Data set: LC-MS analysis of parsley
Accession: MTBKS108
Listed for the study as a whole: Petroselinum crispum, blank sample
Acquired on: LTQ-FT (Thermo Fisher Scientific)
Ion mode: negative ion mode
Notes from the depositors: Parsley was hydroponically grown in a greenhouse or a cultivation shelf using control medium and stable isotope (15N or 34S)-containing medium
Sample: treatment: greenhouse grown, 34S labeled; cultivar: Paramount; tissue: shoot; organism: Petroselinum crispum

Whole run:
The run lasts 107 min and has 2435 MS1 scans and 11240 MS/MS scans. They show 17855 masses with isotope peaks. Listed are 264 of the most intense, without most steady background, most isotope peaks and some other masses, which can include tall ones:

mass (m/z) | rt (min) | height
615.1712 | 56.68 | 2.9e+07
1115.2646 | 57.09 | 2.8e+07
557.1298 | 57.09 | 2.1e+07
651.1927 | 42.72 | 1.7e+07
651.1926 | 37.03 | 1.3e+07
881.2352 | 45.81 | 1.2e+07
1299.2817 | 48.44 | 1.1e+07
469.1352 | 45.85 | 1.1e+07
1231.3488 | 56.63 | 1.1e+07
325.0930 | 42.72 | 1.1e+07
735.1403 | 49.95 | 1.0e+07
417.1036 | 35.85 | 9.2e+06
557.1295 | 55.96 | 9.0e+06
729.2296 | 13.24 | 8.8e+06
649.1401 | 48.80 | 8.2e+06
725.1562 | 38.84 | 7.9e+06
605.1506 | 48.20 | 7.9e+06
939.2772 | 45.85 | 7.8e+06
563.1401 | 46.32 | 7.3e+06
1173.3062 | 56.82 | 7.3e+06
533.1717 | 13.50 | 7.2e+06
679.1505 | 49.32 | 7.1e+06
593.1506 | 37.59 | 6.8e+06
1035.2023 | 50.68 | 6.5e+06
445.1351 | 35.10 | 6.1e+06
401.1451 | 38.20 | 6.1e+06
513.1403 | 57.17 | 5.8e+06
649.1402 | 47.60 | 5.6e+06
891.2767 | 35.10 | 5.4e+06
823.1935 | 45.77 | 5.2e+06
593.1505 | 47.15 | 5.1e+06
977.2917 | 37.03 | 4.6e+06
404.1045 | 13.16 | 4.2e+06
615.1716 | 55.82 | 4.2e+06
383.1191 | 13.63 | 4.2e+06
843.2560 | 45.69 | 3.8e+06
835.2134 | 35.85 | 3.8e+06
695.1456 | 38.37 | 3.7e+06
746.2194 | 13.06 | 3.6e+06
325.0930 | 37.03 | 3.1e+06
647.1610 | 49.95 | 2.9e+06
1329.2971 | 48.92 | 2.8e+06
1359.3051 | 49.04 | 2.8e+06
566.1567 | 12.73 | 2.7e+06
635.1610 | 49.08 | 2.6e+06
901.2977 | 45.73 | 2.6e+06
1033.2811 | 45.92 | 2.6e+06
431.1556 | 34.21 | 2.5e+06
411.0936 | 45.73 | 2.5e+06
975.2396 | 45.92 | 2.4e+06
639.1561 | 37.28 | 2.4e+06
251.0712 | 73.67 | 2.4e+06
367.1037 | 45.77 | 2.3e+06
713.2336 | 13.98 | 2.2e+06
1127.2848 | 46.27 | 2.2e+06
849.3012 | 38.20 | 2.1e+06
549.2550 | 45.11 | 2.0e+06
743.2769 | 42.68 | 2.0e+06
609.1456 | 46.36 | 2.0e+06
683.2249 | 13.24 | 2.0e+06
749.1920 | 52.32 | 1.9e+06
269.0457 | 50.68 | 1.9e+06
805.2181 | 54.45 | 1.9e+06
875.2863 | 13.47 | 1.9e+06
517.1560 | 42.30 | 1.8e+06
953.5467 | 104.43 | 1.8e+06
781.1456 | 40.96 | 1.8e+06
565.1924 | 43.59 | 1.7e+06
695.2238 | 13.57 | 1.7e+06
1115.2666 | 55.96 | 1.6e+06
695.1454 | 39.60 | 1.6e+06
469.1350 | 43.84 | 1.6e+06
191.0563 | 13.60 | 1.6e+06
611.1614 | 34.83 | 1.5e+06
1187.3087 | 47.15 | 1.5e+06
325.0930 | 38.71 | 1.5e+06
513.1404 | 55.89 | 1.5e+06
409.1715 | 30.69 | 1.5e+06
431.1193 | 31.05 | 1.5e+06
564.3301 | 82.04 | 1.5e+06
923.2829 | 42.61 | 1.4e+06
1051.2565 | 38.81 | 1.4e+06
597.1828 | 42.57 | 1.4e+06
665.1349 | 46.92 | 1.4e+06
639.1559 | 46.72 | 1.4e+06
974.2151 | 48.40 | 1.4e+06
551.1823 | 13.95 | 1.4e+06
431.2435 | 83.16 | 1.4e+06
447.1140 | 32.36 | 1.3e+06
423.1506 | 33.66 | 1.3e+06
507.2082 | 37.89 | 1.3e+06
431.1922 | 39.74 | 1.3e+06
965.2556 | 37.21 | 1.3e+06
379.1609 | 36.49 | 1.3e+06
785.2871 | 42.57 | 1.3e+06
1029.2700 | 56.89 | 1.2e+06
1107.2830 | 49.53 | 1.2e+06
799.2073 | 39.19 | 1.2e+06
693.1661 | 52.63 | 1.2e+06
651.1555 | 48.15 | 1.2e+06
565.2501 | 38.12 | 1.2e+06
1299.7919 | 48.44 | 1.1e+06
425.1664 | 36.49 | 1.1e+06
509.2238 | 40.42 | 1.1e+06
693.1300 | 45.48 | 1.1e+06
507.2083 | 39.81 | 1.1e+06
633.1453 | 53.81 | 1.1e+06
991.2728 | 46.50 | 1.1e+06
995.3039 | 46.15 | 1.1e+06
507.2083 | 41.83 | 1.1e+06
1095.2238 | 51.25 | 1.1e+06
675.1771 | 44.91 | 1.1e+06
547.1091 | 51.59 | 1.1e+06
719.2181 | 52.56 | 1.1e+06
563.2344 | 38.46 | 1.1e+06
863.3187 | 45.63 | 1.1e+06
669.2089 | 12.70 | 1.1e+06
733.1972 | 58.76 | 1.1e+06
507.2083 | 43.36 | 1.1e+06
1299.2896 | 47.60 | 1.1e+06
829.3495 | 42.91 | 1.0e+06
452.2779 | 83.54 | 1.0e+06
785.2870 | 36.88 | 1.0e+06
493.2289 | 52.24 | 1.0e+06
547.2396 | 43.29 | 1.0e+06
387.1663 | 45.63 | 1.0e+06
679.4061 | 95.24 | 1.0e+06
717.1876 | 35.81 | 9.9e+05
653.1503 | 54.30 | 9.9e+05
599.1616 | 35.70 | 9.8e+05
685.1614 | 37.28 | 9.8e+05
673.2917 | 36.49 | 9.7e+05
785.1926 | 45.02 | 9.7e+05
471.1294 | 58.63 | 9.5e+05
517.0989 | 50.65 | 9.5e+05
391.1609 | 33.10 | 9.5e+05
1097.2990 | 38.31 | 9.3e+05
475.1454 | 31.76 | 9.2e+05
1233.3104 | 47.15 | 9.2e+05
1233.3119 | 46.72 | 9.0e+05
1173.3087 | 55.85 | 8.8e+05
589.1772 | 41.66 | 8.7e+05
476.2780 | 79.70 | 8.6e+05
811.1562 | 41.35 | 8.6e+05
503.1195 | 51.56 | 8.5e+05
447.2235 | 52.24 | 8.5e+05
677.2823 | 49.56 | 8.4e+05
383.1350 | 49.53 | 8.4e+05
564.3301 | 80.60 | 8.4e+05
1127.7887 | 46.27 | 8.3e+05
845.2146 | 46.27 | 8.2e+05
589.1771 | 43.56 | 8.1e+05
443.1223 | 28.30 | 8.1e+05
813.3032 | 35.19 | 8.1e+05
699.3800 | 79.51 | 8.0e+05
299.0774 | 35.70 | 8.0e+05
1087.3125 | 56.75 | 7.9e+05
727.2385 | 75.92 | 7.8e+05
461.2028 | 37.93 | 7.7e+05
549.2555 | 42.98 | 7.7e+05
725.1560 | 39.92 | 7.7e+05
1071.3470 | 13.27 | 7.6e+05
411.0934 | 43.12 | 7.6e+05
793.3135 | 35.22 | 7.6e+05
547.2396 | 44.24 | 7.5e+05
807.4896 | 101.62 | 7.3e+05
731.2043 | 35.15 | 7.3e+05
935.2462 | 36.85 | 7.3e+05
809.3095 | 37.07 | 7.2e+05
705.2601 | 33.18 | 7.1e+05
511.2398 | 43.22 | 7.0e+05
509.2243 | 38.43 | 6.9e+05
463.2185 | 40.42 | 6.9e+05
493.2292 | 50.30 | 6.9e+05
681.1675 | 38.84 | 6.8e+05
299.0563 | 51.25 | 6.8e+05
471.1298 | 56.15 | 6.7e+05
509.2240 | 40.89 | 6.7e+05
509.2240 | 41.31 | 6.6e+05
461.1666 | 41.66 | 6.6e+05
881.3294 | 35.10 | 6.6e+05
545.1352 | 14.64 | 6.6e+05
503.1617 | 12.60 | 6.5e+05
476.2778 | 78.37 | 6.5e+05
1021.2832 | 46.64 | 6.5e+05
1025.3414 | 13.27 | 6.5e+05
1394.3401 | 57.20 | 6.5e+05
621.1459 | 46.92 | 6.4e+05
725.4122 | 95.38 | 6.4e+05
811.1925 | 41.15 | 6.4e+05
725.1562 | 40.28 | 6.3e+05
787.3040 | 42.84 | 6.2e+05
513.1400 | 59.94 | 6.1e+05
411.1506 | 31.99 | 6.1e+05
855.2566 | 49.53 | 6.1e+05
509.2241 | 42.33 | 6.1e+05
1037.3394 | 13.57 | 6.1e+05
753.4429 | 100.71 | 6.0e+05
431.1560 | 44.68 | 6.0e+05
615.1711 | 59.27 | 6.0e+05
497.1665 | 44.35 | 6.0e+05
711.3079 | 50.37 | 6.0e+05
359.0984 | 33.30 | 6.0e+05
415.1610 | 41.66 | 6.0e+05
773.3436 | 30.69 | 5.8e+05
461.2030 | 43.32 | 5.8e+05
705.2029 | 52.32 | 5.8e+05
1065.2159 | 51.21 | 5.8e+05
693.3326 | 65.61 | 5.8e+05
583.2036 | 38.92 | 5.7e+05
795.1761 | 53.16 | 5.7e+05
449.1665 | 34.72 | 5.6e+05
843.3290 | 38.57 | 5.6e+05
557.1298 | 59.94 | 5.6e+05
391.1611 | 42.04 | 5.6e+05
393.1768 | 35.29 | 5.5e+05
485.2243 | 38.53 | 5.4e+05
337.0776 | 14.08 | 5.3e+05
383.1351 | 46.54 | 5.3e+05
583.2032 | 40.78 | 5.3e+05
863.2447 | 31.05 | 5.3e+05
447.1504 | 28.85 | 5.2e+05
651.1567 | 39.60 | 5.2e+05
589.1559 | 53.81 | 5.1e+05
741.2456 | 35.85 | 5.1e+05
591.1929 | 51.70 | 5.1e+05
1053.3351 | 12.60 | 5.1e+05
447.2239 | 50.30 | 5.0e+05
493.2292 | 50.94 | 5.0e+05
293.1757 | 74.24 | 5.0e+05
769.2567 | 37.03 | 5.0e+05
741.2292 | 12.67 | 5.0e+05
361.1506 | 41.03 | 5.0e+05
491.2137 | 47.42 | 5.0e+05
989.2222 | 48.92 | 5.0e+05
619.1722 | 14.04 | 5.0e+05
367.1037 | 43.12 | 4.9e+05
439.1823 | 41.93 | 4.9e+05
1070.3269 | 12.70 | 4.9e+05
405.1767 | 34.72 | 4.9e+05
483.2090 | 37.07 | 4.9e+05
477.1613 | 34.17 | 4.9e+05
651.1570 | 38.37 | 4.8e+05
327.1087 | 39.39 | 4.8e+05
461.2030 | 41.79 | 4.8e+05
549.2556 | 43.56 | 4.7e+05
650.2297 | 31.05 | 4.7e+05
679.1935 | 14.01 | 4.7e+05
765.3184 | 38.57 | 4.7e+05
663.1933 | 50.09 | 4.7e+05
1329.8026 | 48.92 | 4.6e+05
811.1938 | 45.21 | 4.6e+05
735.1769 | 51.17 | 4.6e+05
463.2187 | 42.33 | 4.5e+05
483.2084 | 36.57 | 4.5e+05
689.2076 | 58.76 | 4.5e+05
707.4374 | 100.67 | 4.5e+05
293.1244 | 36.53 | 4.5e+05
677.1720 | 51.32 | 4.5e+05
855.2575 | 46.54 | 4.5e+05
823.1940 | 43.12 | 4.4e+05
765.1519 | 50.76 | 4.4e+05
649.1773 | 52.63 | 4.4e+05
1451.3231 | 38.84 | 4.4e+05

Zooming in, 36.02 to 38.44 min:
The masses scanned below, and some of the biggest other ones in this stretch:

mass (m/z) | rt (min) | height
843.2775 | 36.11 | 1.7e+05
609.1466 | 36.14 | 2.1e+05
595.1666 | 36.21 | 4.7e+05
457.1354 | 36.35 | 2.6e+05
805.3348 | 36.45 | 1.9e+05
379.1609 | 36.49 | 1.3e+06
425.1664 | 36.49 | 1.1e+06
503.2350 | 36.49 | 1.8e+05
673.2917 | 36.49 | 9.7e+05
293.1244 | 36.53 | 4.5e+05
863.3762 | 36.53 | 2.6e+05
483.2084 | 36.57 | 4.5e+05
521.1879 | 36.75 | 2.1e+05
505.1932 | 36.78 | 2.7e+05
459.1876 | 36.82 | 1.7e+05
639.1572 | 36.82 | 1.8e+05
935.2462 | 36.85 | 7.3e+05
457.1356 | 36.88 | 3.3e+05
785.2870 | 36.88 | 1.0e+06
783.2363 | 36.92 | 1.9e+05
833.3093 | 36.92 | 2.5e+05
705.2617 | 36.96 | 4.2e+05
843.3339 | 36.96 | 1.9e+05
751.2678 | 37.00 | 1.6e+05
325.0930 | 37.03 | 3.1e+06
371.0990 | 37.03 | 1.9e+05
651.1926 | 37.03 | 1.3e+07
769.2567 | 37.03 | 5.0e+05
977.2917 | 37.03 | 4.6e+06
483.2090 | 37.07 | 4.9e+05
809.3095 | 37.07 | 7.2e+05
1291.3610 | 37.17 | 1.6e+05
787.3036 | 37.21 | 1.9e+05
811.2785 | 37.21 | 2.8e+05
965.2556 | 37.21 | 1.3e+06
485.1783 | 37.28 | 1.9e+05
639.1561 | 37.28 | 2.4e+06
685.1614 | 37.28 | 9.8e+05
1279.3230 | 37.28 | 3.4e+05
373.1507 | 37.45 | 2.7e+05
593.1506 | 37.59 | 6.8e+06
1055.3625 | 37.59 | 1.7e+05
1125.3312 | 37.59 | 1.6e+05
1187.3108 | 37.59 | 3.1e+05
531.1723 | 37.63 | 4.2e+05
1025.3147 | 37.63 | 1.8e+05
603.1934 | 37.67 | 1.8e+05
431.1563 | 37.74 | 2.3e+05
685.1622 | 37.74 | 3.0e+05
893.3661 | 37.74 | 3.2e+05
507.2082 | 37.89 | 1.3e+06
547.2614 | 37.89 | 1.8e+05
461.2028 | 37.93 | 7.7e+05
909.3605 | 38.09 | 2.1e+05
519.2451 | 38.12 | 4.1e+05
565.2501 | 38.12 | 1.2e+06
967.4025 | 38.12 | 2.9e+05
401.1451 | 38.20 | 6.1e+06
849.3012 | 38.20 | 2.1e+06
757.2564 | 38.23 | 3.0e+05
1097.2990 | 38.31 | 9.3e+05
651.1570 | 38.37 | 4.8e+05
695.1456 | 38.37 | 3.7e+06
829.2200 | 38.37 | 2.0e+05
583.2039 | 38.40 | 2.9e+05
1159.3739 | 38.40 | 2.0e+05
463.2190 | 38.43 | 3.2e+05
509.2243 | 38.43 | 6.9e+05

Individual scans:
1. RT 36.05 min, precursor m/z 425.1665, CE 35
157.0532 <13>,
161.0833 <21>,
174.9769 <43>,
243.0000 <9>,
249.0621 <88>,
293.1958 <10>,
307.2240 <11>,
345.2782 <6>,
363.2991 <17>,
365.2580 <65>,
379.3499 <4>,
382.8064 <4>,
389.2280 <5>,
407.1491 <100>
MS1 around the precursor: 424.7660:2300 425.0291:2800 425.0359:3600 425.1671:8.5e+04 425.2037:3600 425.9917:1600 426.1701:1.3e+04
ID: Best ion formula, uncertain: C17H29O12-. Much of the strong signal is not assigned to this ion.

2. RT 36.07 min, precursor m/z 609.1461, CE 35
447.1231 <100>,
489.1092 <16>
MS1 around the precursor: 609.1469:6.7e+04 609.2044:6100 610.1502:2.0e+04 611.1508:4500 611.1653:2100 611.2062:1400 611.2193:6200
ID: Ion formula C27H29O16-; adduct and structure open. This scan alone may not settle the call. Much of the strong signal is not assigned to this ion.

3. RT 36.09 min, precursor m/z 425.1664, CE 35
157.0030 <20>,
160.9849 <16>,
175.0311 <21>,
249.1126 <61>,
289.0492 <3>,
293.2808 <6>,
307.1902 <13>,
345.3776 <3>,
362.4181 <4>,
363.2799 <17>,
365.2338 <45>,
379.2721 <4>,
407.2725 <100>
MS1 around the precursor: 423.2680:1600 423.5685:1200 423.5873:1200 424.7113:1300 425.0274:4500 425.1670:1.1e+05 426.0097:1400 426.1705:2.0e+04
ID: Best ion formula, uncertain: C17H29O12-. This scan alone may not settle the call. Much of the strong signal is not assigned to this ion.

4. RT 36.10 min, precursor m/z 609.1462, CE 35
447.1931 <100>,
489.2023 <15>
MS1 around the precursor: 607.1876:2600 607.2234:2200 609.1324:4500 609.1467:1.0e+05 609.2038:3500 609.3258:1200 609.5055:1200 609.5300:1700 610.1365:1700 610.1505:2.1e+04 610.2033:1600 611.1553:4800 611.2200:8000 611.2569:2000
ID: Ion formula C27H29O16-; adduct and structure open. This scan alone may not settle the call. Much of the strong signal is not assigned to this ion.

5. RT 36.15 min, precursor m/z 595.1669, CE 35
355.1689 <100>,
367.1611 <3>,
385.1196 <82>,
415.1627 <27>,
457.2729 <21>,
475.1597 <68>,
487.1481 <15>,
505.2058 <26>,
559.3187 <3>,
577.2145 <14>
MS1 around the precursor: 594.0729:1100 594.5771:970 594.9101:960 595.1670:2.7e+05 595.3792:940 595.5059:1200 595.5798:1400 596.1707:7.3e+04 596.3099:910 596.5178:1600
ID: Ion formula C27H31O15-; adduct and structure open. Estimated probability 0.91.
Peak formulas, by exact mass:
475.1597 C24H27O10-
415.1627 C19H27O10-

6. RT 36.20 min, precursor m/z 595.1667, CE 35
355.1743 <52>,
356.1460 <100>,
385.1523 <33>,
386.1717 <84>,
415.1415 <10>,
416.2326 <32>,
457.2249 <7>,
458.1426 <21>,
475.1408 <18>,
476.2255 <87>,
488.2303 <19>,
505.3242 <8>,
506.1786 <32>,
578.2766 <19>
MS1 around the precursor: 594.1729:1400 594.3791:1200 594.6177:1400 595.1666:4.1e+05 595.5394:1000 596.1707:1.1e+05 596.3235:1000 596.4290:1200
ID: Best ion formula, uncertain: C27H31O15-. This scan alone may not settle the call.

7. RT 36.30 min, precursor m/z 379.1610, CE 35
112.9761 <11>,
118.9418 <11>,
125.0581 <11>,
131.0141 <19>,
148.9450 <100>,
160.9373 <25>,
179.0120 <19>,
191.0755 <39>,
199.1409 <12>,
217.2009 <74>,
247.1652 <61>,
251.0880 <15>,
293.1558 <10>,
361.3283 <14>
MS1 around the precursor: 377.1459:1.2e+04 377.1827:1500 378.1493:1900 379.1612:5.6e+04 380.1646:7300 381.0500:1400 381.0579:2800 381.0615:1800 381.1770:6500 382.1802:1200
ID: Best ion formula, uncertain: C16H27O10-. Another ion of the same compound would help confirm this. Much of the strong signal is not assigned to this ion.

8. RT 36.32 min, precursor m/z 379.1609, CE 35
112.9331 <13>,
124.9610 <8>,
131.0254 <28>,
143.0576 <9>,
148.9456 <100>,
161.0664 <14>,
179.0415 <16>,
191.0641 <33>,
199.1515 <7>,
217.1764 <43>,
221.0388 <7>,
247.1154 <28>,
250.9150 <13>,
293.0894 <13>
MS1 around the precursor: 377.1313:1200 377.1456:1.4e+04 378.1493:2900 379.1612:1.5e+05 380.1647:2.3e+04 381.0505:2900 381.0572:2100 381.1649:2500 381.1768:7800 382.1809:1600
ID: Best ion formula, uncertain: C16H27O10-. Another ion of the same compound would help confirm this. Much of the strong signal is not assigned to this ion.

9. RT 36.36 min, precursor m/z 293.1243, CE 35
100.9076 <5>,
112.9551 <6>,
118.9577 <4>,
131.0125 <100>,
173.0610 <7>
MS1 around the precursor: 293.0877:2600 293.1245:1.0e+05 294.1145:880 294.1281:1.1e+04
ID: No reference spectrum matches. Tentative formulas, best first: C13H17N4O4-, score 0.09.

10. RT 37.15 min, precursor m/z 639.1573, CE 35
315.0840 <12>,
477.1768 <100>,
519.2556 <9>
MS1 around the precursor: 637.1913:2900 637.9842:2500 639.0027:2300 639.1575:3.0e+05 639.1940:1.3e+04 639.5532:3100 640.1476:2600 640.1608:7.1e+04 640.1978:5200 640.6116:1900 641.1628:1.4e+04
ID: Tentatively Isorhamnetin-3,7-di-O-glucoside, COc1cc(-c2oc3cc(OC4OC(CO)C(O)C(O)C4O)cc(O)c3c(=O)c2OC2OC(CO)C(O)C(O)C2O)ccc1O or a related isomer (C28H32O17, [M-H]-). Estimated probability 0.59.
Peak formulas, by exact mass:
477.1768 C24H29O10-

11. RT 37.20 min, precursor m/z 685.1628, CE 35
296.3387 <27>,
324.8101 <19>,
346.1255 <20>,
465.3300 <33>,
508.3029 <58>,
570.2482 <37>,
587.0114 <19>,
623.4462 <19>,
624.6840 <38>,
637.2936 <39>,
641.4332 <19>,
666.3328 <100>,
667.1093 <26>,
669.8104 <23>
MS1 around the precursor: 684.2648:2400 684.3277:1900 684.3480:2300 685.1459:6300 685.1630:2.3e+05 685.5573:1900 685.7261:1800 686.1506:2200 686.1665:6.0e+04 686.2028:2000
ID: Appears at about the same time as scan 10, and the two masses fit one molecule, C28H32O17, as [M-H]- there and [M+HCOO]- here. That would make the ion C29H33O19-.

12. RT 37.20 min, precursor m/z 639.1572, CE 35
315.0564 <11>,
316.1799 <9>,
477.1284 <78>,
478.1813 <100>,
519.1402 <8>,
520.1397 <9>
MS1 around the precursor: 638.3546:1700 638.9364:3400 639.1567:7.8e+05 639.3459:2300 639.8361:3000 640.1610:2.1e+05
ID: Best ion formula, uncertain: C28H31O17-. Another ion of the same compound would help confirm this.

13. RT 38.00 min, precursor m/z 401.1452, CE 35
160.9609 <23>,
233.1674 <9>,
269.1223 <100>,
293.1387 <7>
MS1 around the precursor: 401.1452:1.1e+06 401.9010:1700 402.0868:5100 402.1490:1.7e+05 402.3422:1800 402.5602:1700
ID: Ion formula C18H25O10-; adduct and structure open. This scan alone may not settle the call.

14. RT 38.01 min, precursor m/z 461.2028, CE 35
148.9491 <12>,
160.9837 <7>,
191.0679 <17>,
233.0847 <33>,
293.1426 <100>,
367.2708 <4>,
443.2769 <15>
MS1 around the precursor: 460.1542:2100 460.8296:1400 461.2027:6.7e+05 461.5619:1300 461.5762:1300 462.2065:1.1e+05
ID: Best ion formula, uncertain: C21H33O11-. Another ion of the same compound would help confirm this.

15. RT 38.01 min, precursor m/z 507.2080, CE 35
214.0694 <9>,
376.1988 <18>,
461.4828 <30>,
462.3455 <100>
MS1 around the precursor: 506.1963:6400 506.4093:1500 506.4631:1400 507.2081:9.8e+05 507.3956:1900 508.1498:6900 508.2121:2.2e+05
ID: Ion formula C22H35O13-; adduct and structure open. This scan alone may not settle the call. Much of the strong signal is not assigned to this ion.

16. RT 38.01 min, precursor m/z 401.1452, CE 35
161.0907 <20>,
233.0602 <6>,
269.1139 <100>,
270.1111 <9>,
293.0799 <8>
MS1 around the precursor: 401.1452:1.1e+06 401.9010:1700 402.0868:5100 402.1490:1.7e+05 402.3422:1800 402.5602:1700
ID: Ion formula C18H25O10-; adduct and structure open. This scan alone may not settle the call. Much of the strong signal is not assigned to this ion.

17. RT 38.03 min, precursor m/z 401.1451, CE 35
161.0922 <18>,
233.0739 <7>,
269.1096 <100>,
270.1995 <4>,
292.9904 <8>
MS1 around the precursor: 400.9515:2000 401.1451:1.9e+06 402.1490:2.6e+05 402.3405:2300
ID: Ion formula C18H25O10-; adduct and structure open. This scan alone may not settle the call. Much of the strong signal is not assigned to this ion.

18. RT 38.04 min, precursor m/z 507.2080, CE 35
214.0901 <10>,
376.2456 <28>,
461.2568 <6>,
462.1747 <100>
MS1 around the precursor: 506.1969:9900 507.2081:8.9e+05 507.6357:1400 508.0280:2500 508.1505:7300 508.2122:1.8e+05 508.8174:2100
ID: Ion formula C22H35O13-; adduct and structure open. This scan alone may not settle the call. Estimated probability 0.92.
Peak formulas, by exact mass:
462.1747 C20H30O12-•

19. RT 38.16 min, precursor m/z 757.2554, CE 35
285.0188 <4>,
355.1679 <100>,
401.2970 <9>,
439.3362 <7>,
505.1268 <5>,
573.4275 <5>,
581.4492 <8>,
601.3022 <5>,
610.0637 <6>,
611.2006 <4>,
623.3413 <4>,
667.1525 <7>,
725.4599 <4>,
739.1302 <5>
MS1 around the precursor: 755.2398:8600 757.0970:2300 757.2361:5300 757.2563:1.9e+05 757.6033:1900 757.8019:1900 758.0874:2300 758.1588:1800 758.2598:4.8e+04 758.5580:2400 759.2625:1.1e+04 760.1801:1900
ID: Best ion formula, uncertain: C34H45O19-. This scan alone may not settle the call.

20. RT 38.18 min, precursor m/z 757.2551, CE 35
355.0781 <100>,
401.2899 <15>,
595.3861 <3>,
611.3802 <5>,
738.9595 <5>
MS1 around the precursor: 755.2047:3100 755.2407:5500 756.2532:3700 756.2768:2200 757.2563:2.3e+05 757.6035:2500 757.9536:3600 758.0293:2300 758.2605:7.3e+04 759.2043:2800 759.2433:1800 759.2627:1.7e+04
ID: Best ion formula, uncertain: C34H45O19-. This scan alone may not settle the call. Estimated probability 0.76.

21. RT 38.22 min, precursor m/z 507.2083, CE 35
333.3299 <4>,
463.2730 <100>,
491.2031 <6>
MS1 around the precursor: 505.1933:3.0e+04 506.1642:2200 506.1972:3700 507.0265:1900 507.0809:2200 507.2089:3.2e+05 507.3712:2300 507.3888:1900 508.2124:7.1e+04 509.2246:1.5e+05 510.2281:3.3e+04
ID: Best ion formula, uncertain: C22H35O13-. This scan alone may not settle the call. Much of the strong signal is not assigned to this ion.

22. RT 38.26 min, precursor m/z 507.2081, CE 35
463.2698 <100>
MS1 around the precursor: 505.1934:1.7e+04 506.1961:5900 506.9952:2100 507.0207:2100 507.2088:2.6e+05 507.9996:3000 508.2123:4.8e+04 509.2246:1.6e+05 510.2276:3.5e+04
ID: Best ion formula, uncertain: C22H35O13-. This scan alone may not settle the call. Much of the strong signal is not assigned to this ion.

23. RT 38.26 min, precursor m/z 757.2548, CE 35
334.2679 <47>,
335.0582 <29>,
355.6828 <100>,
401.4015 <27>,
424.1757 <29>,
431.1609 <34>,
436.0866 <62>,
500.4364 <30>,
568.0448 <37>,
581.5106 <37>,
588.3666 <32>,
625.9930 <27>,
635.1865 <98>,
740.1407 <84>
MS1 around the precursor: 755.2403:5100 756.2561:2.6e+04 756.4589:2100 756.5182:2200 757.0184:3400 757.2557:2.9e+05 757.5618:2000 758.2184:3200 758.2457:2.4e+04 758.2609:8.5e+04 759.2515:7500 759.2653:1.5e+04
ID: Best ion formula, uncertain: C34H45O19-. This scan alone may not settle the call. Much of the strong signal is not assigned to this ion.

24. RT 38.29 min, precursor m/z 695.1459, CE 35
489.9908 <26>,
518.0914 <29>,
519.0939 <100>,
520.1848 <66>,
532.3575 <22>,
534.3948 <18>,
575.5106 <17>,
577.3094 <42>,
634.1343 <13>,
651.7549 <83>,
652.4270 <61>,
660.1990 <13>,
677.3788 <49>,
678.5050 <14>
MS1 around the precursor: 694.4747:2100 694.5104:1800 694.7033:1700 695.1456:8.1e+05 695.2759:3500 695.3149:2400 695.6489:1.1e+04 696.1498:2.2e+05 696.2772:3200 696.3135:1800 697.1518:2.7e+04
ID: Best ion formula, uncertain: C30H31O19-. Much of the strong signal is not assigned to this ion.

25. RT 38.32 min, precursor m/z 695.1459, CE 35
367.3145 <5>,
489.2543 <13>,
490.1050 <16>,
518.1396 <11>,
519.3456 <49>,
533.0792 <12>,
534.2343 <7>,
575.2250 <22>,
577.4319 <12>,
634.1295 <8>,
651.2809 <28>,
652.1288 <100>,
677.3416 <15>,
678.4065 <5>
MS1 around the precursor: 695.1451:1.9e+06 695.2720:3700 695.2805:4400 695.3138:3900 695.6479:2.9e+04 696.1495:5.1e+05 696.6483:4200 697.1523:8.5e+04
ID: Best ion formula, uncertain: C30H31O19-. This scan alone may not settle the call. Much of the strong signal is not assigned to this ion.

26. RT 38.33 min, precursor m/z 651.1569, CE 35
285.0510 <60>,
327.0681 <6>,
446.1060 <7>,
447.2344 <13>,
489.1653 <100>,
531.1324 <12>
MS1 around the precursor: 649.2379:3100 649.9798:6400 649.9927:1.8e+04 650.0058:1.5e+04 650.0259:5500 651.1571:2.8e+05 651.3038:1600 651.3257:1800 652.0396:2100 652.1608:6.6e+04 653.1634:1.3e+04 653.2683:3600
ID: Best ion formula, uncertain: C29H31O17-. This scan alone may not settle the call.

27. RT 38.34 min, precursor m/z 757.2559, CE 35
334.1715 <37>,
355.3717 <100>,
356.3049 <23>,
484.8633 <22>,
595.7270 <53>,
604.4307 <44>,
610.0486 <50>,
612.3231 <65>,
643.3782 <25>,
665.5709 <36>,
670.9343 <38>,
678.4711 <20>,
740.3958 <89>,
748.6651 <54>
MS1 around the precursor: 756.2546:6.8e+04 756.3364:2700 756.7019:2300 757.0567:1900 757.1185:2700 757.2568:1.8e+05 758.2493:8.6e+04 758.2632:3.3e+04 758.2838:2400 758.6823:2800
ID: Best ion formula, uncertain: C34H45O19-. This scan alone may not settle the call. Much of the strong signal is not assigned to this ion.

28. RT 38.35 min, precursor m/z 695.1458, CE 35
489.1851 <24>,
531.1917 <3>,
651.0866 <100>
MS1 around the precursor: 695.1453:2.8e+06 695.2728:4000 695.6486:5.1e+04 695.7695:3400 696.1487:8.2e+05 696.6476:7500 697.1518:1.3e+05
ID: Best ion formula, uncertain: C30H31O19-. This scan alone may not settle the call. Estimated probability 0.73.
Peak formulas, by exact mass:
651.0866 C27H23O19- loss of C3H8
Ranked candidates for C30H32O19 [M-H]-:
Quercetin 3-(6''-malonylneohesperidoside), CC1OC(OC2C(Oc3c(-c4ccc(O)c(O)c4)oc4cc(O)cc(O)c4c3=O)OC(COC(=O)CC(=O)O)C(O)C2O)C(O)C(O)C1O 0.09
CC1OC(OCC2OC(Oc3c(-c4ccc(O)c(O)c4)oc4cc(O)cc(O)c4c3=O)C(O)C(OC(=O)CC(=O)O)C2O)C(O)C(O)C1O 0.03
none of these 0.88

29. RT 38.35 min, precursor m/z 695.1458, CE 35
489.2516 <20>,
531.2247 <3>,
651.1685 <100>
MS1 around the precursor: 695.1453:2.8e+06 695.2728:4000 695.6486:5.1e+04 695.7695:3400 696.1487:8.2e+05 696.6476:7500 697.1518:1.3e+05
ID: Best ion formula, uncertain: C30H31O19-. This scan alone may not settle the call. Much of the strong signal is not assigned to this ion.

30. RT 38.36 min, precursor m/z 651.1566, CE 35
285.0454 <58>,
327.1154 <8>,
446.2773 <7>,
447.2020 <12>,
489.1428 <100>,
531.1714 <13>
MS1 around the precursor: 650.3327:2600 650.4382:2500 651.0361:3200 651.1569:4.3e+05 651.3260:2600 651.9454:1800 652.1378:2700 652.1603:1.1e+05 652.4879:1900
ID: Best ion formula, uncertain: C29H31O17-. This scan alone may not settle the call.

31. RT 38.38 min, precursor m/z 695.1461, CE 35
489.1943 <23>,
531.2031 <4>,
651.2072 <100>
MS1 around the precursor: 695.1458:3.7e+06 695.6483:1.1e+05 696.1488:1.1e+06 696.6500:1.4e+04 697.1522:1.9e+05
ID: Best ion formula, uncertain: C30H31O19-. This scan alone may not settle the call. Much of the strong signal is not assigned to this ion.

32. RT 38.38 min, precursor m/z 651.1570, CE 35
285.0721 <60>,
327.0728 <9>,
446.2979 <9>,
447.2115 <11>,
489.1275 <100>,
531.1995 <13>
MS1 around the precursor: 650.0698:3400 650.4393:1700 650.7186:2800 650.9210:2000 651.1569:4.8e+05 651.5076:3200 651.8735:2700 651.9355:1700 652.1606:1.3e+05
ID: Best ion formula, uncertain: C29H31O17-.

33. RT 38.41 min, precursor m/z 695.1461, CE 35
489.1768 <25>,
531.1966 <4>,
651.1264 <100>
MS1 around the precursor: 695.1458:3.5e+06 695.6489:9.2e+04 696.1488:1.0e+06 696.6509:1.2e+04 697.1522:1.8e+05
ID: Best ion formula, uncertain: C30H31O19-. This scan alone may not settle the call.

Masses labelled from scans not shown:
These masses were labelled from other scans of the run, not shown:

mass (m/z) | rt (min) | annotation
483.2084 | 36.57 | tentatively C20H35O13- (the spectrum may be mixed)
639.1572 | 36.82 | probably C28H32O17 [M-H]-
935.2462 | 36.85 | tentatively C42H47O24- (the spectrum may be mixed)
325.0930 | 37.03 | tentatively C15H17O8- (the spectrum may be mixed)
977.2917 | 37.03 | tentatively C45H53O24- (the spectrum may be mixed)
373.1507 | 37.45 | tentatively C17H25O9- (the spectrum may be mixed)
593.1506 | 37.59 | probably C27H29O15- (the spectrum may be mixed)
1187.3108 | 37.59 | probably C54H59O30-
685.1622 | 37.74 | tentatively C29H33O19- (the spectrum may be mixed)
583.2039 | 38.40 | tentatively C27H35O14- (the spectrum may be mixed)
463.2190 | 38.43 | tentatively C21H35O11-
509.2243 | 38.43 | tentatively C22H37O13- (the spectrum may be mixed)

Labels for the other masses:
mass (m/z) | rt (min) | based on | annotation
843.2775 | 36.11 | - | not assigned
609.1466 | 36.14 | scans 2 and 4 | probably C27H29O16- (the spectrum may be mixed)
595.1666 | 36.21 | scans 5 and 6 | C27H31O15-
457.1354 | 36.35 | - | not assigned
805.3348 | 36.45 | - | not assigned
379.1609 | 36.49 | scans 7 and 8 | tentatively C16H27O10- (the spectrum may be mixed)
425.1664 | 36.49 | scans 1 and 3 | tentatively C17H29O12- (the spectrum may be mixed)
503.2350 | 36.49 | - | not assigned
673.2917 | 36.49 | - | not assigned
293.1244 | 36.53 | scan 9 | not assigned
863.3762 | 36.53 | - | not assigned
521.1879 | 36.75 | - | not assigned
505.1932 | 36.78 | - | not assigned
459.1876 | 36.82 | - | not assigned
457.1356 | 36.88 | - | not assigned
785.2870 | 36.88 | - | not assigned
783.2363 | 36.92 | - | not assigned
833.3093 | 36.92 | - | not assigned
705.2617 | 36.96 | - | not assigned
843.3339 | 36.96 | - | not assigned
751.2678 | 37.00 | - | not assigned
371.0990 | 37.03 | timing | probably [M+HCOO]- of the molecule that gives 325.0930 (tentatively C15H18O8)
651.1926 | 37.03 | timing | probably [2M-H]- of the molecule that gives 325.0930 (tentatively C15H18O8)
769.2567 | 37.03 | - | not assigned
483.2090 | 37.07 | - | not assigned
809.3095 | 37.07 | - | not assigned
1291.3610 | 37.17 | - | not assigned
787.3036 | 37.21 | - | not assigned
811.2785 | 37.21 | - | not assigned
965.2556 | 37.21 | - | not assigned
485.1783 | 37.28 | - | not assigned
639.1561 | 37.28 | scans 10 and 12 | tentatively Isorhamnetin-3,7-di-O-glucoside or an isomer, C28H32O17 [M-H]-
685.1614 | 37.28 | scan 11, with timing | probably [M+HCOO]- of the molecule that gives 639.1561 (tentatively Isorhamnetin-3,7-di-O-glucoside or an isomer)
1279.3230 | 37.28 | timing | probably [2M-H]- of the molecule that gives 639.1561 (tentatively Isorhamnetin-3,7-di-O-glucoside or an isomer)
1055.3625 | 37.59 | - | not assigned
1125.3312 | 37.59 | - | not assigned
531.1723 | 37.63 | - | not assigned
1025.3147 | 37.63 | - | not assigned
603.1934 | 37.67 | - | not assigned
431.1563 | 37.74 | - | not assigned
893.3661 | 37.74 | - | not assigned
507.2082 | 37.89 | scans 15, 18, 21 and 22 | probably C22H35O13- (the spectrum may be mixed)
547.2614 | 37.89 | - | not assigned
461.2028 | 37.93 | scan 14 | tentatively C21H33O11-
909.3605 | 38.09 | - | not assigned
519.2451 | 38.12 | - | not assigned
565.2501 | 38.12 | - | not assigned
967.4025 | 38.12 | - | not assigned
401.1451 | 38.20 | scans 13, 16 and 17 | probably C18H25O10-
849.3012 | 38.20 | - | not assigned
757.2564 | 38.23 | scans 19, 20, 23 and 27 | tentatively C34H45O19-
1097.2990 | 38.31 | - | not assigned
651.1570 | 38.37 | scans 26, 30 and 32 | tentatively C29H31O17-
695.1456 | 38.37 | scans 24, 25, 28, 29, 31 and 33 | tentatively C30H31O19- (the spectrum may be mixed)
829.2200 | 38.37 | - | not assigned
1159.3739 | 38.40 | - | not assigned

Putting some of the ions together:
- At 37.03 min, 3 masses probably come from one molecule, C15H18O8: 325.0930 [M-H]-, 371.0990 [M+HCOO]- and 651.1926 [2M-H]-.
- At 37.28 min, 3 masses probably come from one molecule, tentatively Isorhamnetin-3,7-di-O-glucoside or an isomer (C28H32O17): 639.1561 [M-H]-, 685.1614 [M+HCOO]- and 1279.3230 [2M-H]-.